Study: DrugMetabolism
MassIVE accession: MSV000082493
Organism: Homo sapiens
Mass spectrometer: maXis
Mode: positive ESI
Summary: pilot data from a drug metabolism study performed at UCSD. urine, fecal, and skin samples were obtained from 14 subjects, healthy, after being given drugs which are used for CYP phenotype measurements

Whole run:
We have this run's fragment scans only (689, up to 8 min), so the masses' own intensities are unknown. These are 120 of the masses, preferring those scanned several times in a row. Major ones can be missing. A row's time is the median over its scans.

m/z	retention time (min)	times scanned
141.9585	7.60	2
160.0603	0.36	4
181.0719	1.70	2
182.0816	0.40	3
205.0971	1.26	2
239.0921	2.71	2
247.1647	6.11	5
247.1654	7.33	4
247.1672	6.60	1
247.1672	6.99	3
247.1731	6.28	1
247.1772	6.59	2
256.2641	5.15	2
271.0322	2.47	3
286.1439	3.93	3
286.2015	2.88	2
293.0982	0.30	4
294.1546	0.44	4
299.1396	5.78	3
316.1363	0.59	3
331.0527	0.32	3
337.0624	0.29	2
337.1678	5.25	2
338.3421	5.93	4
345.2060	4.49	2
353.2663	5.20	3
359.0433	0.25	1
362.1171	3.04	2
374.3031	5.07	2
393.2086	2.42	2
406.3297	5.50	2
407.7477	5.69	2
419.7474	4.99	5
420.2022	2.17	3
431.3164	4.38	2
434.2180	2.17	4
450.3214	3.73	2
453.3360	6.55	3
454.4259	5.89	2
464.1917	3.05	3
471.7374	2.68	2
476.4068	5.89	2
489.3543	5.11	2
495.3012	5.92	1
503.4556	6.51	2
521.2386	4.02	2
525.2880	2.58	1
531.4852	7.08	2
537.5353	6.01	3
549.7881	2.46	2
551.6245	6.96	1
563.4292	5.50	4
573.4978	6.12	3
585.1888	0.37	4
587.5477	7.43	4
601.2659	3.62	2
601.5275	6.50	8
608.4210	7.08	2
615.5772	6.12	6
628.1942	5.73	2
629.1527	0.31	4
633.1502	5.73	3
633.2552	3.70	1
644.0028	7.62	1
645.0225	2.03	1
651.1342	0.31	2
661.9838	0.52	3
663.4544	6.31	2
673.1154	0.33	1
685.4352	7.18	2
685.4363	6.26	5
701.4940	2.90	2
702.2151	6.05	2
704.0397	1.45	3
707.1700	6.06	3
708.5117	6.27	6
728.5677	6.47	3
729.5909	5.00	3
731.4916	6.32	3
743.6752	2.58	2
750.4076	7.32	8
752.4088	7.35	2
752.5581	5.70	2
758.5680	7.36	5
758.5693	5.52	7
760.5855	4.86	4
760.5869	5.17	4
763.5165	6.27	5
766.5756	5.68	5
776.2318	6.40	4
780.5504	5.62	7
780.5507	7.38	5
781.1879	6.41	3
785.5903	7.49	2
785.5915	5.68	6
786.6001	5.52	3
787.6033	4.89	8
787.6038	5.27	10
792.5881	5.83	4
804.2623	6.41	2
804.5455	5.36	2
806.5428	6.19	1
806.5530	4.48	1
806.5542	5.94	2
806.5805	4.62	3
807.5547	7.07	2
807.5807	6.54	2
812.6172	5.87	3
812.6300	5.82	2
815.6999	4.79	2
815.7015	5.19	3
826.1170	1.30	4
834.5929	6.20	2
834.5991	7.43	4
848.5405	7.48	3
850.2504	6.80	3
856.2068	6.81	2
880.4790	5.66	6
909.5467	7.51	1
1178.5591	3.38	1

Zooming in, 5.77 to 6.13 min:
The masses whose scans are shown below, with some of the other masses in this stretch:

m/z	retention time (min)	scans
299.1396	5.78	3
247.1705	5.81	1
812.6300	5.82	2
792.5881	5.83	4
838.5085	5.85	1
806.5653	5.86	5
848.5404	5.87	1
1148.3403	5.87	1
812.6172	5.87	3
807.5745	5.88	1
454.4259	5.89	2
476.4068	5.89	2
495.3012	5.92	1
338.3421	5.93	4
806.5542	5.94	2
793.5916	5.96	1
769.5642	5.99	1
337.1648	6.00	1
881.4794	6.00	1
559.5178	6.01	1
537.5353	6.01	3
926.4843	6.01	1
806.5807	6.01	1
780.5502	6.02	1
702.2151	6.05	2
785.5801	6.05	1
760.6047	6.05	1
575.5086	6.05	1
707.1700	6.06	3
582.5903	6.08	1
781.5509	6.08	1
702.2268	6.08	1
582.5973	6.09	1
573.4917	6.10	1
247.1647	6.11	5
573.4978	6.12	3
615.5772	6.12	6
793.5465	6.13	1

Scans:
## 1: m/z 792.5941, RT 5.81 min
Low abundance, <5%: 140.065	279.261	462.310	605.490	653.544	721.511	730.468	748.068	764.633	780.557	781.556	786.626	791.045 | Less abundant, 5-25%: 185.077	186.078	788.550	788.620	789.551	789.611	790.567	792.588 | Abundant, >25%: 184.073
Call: Level 3: PC O-38:6 | C46H82NO7P | [M+H]+.

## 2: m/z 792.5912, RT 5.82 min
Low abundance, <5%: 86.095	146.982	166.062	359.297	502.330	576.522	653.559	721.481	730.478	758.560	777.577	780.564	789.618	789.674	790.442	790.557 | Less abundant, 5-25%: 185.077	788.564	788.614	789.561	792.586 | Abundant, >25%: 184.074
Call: Ion C46H83NO7P+, likely [M+H]+ of C46H82NO7P; structure open. (p = 0.84).
Assigned peaks:
  146.982 = C4H4O4P+
  792.586 = precursor

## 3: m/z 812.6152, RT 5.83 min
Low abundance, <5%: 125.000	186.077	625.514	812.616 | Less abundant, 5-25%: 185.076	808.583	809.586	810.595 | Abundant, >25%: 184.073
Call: Fragments are those of a phosphatidylcholine. Mass fits PC 38:3, C46H86NO8P, as [M+H]+.

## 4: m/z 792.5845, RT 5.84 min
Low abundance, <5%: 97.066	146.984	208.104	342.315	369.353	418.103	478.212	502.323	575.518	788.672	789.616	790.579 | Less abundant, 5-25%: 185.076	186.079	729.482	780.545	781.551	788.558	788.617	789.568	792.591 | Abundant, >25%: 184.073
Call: Ion C46H83NO7P+, likely [M+H]+ of C46H82NO7P; structure open. (p = 0.83) Class: Glycerophospholipids. A better scan would help confirm this.

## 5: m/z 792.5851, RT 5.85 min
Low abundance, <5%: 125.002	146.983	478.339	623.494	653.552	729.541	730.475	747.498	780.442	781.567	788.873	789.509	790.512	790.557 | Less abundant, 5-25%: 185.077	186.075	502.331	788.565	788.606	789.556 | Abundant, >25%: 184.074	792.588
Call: Ion C46H83NO7P+, likely [M+H]+ of C46H82NO7P; structure open. (p = 0.83). Class: Glycerophospholipids. A better scan would help confirm this.
Assigned peaks:
  502.331 = C26H49NO6P+
  792.588 = precursor

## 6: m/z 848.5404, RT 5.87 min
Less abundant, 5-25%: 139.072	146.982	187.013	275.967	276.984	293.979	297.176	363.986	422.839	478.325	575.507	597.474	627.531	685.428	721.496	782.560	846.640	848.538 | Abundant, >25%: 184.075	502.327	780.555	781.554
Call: Tentative composition C45H80NNaO10P+. This ion alone may not settle the call. (p = 0.58).
Assigned peaks:
  139.072 = C6H12NaO2+
  146.982 = C2H5NaO4P+
  184.075 = C12H10NO+
  575.507 = C37H67O4+
  848.538 = precursor

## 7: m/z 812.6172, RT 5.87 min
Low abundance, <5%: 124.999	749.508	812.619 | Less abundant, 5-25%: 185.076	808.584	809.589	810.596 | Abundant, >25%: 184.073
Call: Lipid: PC 38:3 (C46H86NO8P, [M+H]+).

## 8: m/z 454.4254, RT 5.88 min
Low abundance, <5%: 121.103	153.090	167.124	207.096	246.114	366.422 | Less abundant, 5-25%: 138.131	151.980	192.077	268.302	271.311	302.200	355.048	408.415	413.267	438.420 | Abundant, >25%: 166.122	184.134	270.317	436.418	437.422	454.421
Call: Composition C28H56NO3+; not identified further. (p = 1.00). Class: Fatty Acyls.
Assigned peaks:
  153.090 = C9H13O2+
  166.122 = C10H16NO+
  184.134 = C10H18NO2+
  268.302 = C18H38N+
  270.317 = C18H40N+
  408.415 = C27H54NO+ (CH2O2 lost)
  454.421 = precursor

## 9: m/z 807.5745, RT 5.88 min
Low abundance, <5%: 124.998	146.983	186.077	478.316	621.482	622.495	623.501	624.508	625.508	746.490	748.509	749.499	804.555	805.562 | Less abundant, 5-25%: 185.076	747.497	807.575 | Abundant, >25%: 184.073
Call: Probably PC 38:6, C46H80NO8P, as [M+H]+. What was isolated is the M+1 isotope of that ion. (p = 0.85)

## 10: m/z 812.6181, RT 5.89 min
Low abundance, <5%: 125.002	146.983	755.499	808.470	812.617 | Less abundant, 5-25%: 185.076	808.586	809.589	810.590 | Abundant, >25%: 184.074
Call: Lipid: PC 38:3 (C46H86NO8P, [M+H]+). Only the total of carbons and double bonds is known.

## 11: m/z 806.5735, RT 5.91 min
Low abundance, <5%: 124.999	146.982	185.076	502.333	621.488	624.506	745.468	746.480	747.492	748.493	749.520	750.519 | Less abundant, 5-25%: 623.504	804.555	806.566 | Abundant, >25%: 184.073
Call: Ion C46H81NO8P+, likely [M+H]+ of C46H80NO8P; structure open. (p = 0.93). Class: Glycerophospholipids.
Assigned peaks:
  747.492 = C43H72O8P+ (C3H9N lost)
  806.566 = precursor

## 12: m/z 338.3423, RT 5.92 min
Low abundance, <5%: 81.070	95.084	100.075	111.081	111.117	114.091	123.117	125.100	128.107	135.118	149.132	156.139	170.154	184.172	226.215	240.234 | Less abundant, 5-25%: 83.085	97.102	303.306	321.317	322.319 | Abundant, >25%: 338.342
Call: C22H43NO, seen as [M+H]+: FA 22:1 amide.
Assigned peaks:
  81.070 = C6H9+
  83.085 = C6H11+
  95.084 = C7H11+
  97.102 = C7H13+
  100.075 = C5H10NO+
  111.081 = C7H11O+
  111.117 = C8H15+
  114.091 = C6H12NO+
  123.117 = C9H15+
  128.107 = C7H14NO+
  135.118 = C10H15+
  149.132 = C11H17+
  156.139 = C9H18NO+
  170.154 = C10H20NO+
  226.215 = C14H28NO+
  240.234 = C15H30NO+ (C7H14 lost)
  303.306 = C22H39+ (H2O + NH3 lost)
  321.317 = C22H41O+ (NH3 lost)
  338.342 = precursor

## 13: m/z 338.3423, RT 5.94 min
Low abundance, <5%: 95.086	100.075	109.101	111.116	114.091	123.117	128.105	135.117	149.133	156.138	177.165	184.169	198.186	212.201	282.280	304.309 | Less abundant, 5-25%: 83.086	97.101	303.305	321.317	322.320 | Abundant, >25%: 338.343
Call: Lipid FA 22:1 amide (C22H43NO, [M+H]+), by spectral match. The chain is known only by its carbons and double bonds.
Assigned peaks:
  83.086 = C6H11+
  95.086 = C7H11+
  97.101 = C7H13+
  100.075 = C5H10NO+
  109.101 = C8H13+
  111.116 = C8H15+
  114.091 = C6H12NO+
  123.117 = C9H15+
  128.105 = C7H14NO+
  135.117 = C10H15+
  149.133 = C11H17+
  156.138 = C9H18NO+
  184.169 = C11H22NO+
  198.186 = C12H24NO+
  212.201 = C13H26NO+
  282.280 = C18H36NO+ (C4H8 lost)
  303.305 = C22H39+ (H2O + NH3 lost)
  321.317 = C22H41O+ (NH3 lost)
  338.343 = precursor

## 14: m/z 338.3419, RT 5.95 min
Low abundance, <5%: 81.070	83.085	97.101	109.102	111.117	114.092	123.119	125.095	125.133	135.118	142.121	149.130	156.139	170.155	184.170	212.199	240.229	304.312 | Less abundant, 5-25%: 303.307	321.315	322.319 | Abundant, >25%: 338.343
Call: Probably FA 22:1 amide, C22H43NO, as [M+H]+. (p = 0.77).
Assigned peaks:
  81.070 = C6H9+
  83.085 = C6H11+
  97.101 = C7H13+
  109.102 = C8H13+
  111.117 = C8H15+
  114.092 = C6H12NO+
  125.095 = C8H13O+
  125.133 = C9H17+
  135.118 = C10H15+
  142.121 = C8H16NO+
  149.130 = C11H17+
  156.139 = C9H18NO+
  184.170 = C11H22NO+
  212.199 = C13H26NO+
  240.229 = C15H30NO+ (C7H14 lost)
  321.315 = C22H41O+ (NH3 lost)
  338.343 = precursor

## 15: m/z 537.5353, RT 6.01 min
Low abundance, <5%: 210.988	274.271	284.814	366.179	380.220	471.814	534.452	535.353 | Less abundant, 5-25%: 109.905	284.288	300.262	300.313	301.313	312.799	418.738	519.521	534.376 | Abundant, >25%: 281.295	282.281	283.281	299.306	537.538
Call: Composition C34H69N2O2+; not identified further. A better scan would help confirm this.

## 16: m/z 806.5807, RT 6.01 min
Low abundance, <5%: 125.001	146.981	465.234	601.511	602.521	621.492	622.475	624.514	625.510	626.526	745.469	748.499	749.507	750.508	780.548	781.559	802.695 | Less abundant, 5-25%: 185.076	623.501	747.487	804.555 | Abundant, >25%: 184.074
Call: Tentative composition C45H86KNO6P+. This ion alone may not settle the call. (p = 0.65)

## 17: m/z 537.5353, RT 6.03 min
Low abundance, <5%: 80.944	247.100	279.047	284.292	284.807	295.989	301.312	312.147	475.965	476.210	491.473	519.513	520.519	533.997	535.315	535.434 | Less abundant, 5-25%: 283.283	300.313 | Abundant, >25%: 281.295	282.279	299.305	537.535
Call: [M+H]+ of C34H68N2O2; a weak lead is N-[2-(hexadecanoylamino)ethyl]hexadecanamide, CCCCCCCCCCCCCCCC(=O)NCCNC(=O)CCCCCCCCCCCCCCC or something close to it. (p = 0.66). Class: Fatty Acyls.
Assigned peaks:
  281.295 = C18H37N2+
  282.279 = C18H36NO+
  284.292 = C18H38NO+
  299.305 = C18H39N2O+
  537.535 = precursor

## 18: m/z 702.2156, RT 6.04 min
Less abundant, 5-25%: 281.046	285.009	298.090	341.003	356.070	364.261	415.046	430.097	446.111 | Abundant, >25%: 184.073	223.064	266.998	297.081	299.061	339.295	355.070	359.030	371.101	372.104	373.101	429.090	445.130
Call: Likely siloxane background ion. (p = 0.95)

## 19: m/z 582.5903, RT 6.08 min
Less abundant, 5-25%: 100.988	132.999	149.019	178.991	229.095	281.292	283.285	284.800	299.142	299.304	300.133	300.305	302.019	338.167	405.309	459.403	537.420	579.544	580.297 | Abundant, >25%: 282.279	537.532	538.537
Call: [M+NH4]+ of C36H72N2O2; probably N-[2-(hexadecanoylamino)ethyl]octadecanamide, CCCCCCCCCCCCCCCCCC(=O)NCCNC(=O)CCCCCCCCCCCCCCC or a near isomer. (p = 0.71).
Assigned peaks:
  281.292 = C18H37N2+
  282.279 = C18H36NO+
  299.304 = C18H39N2O+
  537.532 = C34H69N2O2+ (C2H7N lost)

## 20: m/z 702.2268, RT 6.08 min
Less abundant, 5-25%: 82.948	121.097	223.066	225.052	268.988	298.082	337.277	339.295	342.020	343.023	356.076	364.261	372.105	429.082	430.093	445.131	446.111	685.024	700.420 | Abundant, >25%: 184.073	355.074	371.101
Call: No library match. Formula candidates: C30H40NO18+ 0.30.

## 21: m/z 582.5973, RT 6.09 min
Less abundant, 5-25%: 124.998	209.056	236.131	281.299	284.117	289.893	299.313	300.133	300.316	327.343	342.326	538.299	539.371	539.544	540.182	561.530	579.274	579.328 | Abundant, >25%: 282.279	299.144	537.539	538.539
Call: [M+NH4]+ of C36H72N2O2; a weak lead is N-[2-(hexadecanoylamino)ethyl]octadecanamide, CCCCCCCCCCCCCCCCCC(=O)NCCNC(=O)CCCCCCCCCCCCCCC or something close to it. A better scan would help confirm this. (p = 0.69).
Assigned peaks:
  282.279 = C18H36NO+
  537.539 = C34H69N2O2+ (C2H7N lost)

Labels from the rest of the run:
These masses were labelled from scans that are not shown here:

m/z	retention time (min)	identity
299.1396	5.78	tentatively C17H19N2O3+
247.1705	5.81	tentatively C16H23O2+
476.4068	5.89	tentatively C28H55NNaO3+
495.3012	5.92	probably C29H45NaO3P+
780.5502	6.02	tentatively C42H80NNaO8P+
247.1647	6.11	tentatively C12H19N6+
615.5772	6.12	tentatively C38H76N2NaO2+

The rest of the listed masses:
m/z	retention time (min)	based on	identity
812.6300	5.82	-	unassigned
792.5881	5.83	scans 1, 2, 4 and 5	PC O-38:6, C46H82NO7P [M+H]+
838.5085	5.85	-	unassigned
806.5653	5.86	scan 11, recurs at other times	probably C46H80NO8P [M+H]+ (perhaps background, or a peak's tail)
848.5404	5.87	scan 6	tentatively C45H80NNaO10P+
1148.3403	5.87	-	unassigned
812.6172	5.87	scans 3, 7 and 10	PC 38:3, C46H86NO8P [M+H]+
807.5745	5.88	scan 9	perhaps an isotope peak of C46H81NO8P+
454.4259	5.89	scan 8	C28H56NO3+
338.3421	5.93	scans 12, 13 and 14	putatively FA 22:1 amide, C22H43NO [M+H]+, usually a lab contaminant
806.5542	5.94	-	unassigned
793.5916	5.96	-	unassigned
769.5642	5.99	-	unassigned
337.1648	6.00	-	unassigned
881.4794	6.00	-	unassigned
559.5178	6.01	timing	probably [M+Na]+ of the molecule that gives 537.5353 (tentatively N-[2-(hexadecanoylamino)ethyl]hexadecanamide or an isomer), usually a lab contaminant
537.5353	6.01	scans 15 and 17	tentatively N-[2-(hexadecanoylamino)ethyl]hexadecanamide or an isomer, C34H68N2O2 [M+H]+, usually a lab contaminant
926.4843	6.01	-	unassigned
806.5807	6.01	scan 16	tentatively C45H86KNO6P+
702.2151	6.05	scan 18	probably a siloxane background ion
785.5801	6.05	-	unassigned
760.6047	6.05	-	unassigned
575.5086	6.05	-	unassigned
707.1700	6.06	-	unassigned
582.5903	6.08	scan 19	likely N-[2-(hexadecanoylamino)ethyl]octadecanamide or an isomer, C36H72N2O2 [M+NH4]+, usually a lab contaminant
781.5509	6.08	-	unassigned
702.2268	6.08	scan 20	unassigned
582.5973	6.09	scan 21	tentatively N-[2-(hexadecanoylamino)ethyl]octadecanamide or an isomer, C36H72N2O2 [M+NH4]+, usually a lab contaminant
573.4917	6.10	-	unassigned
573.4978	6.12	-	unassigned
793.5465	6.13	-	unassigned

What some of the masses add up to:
- At 6.01 min, 2 masses probably come from one molecule, tentatively N-[2-(hexadecanoylamino)ethyl]hexadecanamide or an isomer (C34H68N2O2), usually a lab contaminant: 537.5353 [M+H]+ and 559.5178 [M+Na]+.